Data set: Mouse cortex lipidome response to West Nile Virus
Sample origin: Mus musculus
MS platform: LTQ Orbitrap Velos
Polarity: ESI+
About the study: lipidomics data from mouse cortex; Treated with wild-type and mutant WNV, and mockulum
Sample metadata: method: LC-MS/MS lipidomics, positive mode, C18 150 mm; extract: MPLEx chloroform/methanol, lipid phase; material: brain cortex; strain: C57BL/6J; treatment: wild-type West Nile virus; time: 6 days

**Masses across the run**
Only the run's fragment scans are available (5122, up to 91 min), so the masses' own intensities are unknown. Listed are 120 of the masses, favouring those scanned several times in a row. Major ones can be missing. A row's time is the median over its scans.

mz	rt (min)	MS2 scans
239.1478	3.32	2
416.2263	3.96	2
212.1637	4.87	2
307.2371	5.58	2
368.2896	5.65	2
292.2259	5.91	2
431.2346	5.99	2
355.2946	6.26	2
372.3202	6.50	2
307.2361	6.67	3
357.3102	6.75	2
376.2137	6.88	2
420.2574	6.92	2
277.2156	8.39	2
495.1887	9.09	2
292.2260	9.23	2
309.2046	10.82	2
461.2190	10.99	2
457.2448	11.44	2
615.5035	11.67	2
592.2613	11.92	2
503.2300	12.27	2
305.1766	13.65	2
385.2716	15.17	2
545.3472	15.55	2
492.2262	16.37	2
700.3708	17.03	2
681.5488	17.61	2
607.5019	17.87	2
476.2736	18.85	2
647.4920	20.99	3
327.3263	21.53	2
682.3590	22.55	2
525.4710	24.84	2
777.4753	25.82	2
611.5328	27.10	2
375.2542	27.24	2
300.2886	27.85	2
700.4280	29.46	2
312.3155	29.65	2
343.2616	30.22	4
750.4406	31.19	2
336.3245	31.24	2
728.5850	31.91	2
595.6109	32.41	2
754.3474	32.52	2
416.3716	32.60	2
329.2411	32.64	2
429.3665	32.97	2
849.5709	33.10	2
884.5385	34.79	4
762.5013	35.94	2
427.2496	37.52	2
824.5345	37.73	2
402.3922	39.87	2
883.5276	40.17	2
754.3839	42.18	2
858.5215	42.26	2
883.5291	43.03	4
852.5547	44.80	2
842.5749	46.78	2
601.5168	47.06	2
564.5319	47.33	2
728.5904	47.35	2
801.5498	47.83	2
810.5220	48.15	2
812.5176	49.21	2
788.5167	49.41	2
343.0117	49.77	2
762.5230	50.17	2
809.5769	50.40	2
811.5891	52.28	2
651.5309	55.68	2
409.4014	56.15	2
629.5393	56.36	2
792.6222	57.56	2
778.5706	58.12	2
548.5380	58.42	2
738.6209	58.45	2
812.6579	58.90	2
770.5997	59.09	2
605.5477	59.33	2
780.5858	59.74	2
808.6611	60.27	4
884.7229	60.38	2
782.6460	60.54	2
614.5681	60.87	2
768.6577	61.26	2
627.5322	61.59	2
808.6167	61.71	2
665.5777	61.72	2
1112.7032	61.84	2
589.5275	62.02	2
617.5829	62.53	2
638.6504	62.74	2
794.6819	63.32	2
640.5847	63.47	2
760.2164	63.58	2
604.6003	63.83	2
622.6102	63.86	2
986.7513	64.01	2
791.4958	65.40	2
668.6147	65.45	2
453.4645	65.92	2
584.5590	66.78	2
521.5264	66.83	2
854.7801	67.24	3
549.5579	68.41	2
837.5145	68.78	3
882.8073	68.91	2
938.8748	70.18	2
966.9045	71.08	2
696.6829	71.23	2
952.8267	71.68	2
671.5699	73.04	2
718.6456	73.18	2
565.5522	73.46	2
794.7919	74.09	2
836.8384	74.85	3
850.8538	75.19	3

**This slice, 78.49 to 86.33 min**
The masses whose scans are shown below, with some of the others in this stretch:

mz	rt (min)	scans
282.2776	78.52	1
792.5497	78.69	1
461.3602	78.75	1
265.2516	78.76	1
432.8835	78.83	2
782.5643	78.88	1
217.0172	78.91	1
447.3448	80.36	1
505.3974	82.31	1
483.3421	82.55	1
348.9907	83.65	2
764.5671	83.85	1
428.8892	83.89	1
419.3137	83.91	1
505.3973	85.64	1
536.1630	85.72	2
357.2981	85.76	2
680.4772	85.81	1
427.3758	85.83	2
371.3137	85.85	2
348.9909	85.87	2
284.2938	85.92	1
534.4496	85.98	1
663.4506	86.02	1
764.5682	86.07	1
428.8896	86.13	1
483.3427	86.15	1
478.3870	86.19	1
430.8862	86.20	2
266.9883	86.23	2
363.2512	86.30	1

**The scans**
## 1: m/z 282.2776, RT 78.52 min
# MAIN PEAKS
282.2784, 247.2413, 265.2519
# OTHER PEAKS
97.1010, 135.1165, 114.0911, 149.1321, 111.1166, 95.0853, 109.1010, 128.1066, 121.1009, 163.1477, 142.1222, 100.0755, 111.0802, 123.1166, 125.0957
Tentatively the lipid FA 18:1 amide (C18H35NO, [M+H]+).
Assigned peaks:
- 282.2784 precursor
- 265.2519 C18H33O+ (NH3 lost)
- 247.2413 C18H31+ (H2O + NH3 lost)
- 149.1321 C11H17+
- 142.1222 C8H16NO+
- 135.1165 C10H15+
- 128.1066 C7H14NO+
- 125.0957 C8H13O+
- 123.1166 C9H15+
- 121.1009 C9H13+
- 114.0911 C6H12NO+
- 111.1166 C8H15+
- 111.0802 C7H11O+
- 109.1010 C8H13+
- 100.0755 C5H10NO+
- 97.1010 C7H13+
- 95.0853 C7H11+

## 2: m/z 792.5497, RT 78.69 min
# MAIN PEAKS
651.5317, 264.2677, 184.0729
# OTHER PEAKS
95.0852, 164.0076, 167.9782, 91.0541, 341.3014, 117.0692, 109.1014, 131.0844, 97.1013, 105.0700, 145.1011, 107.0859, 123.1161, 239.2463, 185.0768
Ion formula C45H79NO8P+; adduct and structure open. Class: Glycerophospholipids.
Assigned peaks:
- 264.2677 C18H34N+
- 184.0729 C5H15NO4P+
- 145.1011 C11H13+
- 131.0844 C10H11+
- 123.1161 C9H15+
- 117.0692 C9H9+
- 109.1014 C8H13+
- 107.0859 C8H11+
- 105.0700 C8H9+
- 97.1013 C7H13+
- 95.0852 C7H11+
- 91.0541 C7H7+

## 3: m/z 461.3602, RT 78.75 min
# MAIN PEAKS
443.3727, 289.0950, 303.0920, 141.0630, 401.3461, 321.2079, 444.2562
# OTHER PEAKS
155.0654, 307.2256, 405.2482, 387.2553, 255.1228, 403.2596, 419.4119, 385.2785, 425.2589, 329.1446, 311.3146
Ion formula probably C29H49O4+. This scan alone may not settle the call.

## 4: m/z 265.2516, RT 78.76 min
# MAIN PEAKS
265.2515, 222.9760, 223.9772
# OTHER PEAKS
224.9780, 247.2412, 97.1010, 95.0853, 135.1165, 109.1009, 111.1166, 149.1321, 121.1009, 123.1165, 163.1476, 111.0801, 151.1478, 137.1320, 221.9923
Ion formula C18H33O+; adduct and structure open.

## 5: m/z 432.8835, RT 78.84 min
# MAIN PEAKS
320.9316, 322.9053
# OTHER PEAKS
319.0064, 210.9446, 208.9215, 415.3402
Likely inorganic or metal-containing ion.

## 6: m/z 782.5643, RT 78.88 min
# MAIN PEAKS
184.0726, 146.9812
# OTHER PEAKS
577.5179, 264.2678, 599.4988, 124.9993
Ion formula C42H82NNaO8P+; adduct and structure open. Class: Glycerophospholipids.
Assigned peaks:
- 599.4988 C37H68NaO4+
- 264.2678 C18H34N+
- 146.9812 C2H5NaO4P+

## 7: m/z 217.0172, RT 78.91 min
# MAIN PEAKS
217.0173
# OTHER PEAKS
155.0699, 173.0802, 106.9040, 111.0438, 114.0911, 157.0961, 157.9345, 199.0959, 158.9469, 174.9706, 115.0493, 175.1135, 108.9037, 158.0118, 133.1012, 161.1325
Precursor loses C3H6 to 174.9706. Low-mass fragments fit 111.0438 C6H7O2+. No formula scored well. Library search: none.

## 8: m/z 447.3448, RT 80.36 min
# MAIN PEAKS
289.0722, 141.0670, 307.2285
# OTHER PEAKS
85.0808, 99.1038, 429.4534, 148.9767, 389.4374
Ion formula probably C28H47O4+. Some main peaks are unassigned, so the spectrum may be mixed.

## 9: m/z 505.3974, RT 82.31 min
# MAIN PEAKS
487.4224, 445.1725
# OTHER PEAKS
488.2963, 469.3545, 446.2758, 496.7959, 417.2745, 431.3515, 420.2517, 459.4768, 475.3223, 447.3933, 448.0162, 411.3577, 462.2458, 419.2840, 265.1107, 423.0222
Ion formula probably C30H53N2O4+. This scan alone may not settle the call. Some main peaks are unassigned, so the spectrum may be mixed.

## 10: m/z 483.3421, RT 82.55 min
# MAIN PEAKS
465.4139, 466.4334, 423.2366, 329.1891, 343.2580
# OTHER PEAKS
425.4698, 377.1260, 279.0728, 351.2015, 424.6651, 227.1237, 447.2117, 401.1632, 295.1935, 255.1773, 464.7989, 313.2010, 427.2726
Ion formula probably C29H48NaO4+. Another ion of the same compound would help confirm this.

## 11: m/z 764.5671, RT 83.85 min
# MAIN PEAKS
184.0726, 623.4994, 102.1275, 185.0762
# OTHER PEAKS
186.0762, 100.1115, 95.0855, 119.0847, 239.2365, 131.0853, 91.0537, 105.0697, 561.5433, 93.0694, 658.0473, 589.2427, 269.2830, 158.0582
Low-mass fragments fit 131.0853 C10H11+, 119.0847 C9H11+, 102.1275 C6H16N+, 100.1115 C6H14N+, 95.0855 C7H11+. No formula scored well. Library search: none.

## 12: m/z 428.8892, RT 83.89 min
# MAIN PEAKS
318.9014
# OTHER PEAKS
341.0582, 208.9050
Ion formula C9H16Cl6O4P+; adduct and structure open. This scan alone may not settle the call.

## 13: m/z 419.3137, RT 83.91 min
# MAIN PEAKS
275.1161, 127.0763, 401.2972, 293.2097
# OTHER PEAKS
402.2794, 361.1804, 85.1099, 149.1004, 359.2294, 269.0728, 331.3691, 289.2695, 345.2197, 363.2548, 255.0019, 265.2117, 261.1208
Ion formula probably C26H43O4+.

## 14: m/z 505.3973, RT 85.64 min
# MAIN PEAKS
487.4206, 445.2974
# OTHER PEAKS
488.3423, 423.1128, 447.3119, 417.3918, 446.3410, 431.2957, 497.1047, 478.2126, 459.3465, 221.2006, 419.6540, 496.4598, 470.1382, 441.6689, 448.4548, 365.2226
Ion formula probably C30H53N2O4+. This scan alone may not settle the call. Some main peaks are unassigned, so the spectrum may be mixed.

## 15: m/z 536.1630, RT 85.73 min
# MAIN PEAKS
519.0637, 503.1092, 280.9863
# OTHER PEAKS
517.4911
Likely siloxane background ion. This scan alone may not settle the call.

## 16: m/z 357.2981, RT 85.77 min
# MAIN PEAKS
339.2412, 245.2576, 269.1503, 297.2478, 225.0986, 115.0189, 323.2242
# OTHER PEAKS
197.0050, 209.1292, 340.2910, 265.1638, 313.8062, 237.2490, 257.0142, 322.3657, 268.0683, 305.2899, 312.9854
Ion formula probably C21H41O4+. This scan alone may not settle the call. Some main peaks are unassigned, so the spectrum may be mixed.

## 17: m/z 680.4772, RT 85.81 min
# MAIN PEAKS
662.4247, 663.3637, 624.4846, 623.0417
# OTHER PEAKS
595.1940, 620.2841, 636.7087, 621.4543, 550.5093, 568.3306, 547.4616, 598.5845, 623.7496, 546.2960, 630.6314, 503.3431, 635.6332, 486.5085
Ion formula probably C42H67NO4P+. Another ion of the same compound would help confirm this.

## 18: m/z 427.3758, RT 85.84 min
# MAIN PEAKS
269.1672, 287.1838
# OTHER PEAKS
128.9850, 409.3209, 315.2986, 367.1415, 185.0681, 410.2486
Ion formula C26H51O4+; adduct and structure open. This scan alone may not settle the call. Some main peaks are unassigned, so the spectrum may be mixed.

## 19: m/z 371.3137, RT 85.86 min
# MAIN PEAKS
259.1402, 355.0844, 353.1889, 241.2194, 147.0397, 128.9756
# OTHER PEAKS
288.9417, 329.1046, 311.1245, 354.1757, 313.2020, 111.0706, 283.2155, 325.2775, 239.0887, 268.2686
Ion formula C22H43O4+; adduct and structure open. This scan alone may not settle the call. Some main peaks are unassigned, so the spectrum may be mixed.

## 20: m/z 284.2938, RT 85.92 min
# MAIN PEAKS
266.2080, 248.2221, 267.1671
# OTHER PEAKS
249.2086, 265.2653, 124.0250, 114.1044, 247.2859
Ion formula probably C18H38NO+.

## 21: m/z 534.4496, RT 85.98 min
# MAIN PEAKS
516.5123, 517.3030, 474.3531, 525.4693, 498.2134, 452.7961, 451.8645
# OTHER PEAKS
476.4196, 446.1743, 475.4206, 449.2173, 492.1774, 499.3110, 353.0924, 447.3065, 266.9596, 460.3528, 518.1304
Ion formula probably C33H60NO4+. This scan alone may not settle the call. Some main peaks are unassigned, so the spectrum may be mixed.

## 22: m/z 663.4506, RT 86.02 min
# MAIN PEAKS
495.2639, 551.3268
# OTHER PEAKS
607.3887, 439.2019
[M+H]+ of C42H63O4P, probably Tris(2,4-di-tert-butylphenyl)phosphate, CC(C)(C)c1ccc(OP(=O)(Oc2ccc(C(C)(C)C)cc2C(C)(C)C)Oc2ccc(C(C)(C)C)cc2C(C)(C)C)c(C(C)(C)C)c1. Class: Organic phosphoric acids and derivatives.
Possible structures for C42H63O4P [M+H]+ (probability):
- 0.80 Tris(2,4-di-tert-butylphenyl)phosphate, CC(C)(C)c1ccc(OP(=O)(Oc2ccc(C(C)(C)C)cc2C(C)(C)C)Oc2ccc(C(C)(C)C)cc2C(C)(C)C)c(C(C)(C)C)c1
- 0.04 tris(3,5-ditert-butylphenyl) phosphate, CC(C)(C)c1cc(OP(=O)(Oc2cc(C(C)(C)C)cc(C(C)(C)C)c2)Oc2cc(C(C)(C)C)cc(C(C)(C)C)c2)cc(C(C)(C)C)c1
- 0.16 none of these
Assigned peaks:
- 607.3887 C38H56O4P+ (C4H8 lost)
- 551.3268 C34H48O4P+
- 495.2639 C30H40O4P+
- 439.2019 C26H32O4P+

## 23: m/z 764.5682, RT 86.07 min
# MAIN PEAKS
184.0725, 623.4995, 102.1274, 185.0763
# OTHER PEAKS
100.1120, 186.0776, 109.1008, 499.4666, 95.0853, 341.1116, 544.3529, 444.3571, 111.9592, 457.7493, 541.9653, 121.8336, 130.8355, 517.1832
Low-mass fragments fit 109.1008 C8H13+, 102.1274 C6H16N+, 100.1120 C6H14N+, 95.0853 C7H11+. No formula scored well. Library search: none.

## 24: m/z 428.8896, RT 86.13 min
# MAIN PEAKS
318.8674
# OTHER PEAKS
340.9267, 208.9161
Likely inorganic or metal-containing ion. This scan alone may not settle the call.

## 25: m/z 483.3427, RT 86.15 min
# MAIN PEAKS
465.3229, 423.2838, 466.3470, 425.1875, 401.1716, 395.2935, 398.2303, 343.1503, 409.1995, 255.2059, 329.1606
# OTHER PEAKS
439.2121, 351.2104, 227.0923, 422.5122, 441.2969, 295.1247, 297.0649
Ion formula probably C29H48NaO4+. This scan alone may not settle the call.

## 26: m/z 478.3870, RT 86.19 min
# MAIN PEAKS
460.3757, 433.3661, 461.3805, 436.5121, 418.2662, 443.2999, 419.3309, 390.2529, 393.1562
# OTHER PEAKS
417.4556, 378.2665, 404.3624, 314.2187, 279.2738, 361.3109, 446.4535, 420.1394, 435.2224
Ion formula C29H52NO4+; adduct and structure open.

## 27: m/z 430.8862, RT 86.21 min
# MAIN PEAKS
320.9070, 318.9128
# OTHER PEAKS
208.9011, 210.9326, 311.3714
Ion formula probably C9H16Cl6O4P+. The selected precursor is its M+2 isotope peak.

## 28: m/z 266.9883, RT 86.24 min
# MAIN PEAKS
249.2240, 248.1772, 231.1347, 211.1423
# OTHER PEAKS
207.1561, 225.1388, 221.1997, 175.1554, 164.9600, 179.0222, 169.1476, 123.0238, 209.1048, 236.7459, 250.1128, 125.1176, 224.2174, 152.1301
Likely inorganic or metal-containing ion. This scan alone may not settle the call.

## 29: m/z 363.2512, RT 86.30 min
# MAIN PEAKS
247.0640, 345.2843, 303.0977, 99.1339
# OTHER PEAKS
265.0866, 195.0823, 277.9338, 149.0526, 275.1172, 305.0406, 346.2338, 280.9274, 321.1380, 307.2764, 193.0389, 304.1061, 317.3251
Ion formula probably C22H35O4+. This scan alone may not settle the call. Some main peaks are unassigned, so the spectrum may be mixed.

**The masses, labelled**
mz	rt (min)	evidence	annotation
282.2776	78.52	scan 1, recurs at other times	tentatively FA 18:1 amide, C18H35NO [M+H]+, usually a lab contaminant (perhaps background, or a peak's tail)
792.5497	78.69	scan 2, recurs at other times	C45H79NO8P+ (perhaps background, or a peak's tail)
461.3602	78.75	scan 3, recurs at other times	tentatively C29H49O4+ (perhaps background, or a peak's tail)
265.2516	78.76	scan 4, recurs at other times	probably C18H33O+ (perhaps background, or a peak's tail)
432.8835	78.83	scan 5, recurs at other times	probably an inorganic or metal-containing ion (perhaps background, or a peak's tail)
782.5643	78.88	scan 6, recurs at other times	C42H82NNaO8P+ (perhaps background, or a peak's tail)
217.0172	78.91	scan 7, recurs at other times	no label (perhaps background, or a peak's tail)
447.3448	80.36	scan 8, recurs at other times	tentatively C28H47O4+ (the spectrum may be mixed) (perhaps background, or a peak's tail)
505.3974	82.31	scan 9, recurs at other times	tentatively C30H53N2O4+ (the spectrum may be mixed) (perhaps background, or a peak's tail)
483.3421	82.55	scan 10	tentatively C29H48NaO4+
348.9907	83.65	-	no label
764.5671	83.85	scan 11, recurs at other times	no label (perhaps background, or a peak's tail)
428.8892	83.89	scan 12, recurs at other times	probably C9H16Cl6O4P+ (perhaps background, or a peak's tail)
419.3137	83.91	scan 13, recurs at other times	tentatively C26H43O4+ (perhaps background, or a peak's tail)
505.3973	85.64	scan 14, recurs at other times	tentatively C30H53N2O4+ (the spectrum may be mixed) (perhaps background, or a peak's tail)
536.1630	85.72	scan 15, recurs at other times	probably a siloxane background ion (perhaps background, or a peak's tail)
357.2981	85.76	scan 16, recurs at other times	tentatively C21H41O4+ (the spectrum may be mixed) (perhaps background, or a peak's tail)
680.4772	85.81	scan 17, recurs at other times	tentatively C42H67NO4P+ (perhaps background, or a peak's tail)
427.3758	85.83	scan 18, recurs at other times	probably C26H51O4+ (the spectrum may be mixed) (perhaps background, or a peak's tail)
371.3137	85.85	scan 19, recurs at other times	probably C22H43O4+ (the spectrum may be mixed) (perhaps background, or a peak's tail)
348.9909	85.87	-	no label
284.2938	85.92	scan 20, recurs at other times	tentatively C18H38NO+ (perhaps background, or a peak's tail)
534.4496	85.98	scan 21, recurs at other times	tentatively C33H60NO4+ (the spectrum may be mixed) (perhaps background, or a peak's tail)
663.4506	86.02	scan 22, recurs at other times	likely Tris(2,4-di-tert-butylphenyl)phosphate, C42H63O4P [M+H]+, usually a lab contaminant (perhaps background, or a peak's tail)
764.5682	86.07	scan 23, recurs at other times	no label (perhaps background, or a peak's tail)
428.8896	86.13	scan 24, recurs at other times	probably an inorganic or metal-containing ion (perhaps background, or a peak's tail)
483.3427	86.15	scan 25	tentatively C29H48NaO4+
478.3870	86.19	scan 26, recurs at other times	probably C29H52NO4+ (perhaps background, or a peak's tail)
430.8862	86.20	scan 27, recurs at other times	perhaps an isotope peak of C9H16Cl6O4P+ (perhaps background, or a peak's tail)
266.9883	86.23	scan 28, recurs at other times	probably an inorganic or metal-containing ion (perhaps background, or a peak's tail)
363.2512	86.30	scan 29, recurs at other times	tentatively C22H35O4+ (the spectrum may be mixed) (perhaps background, or a peak's tail)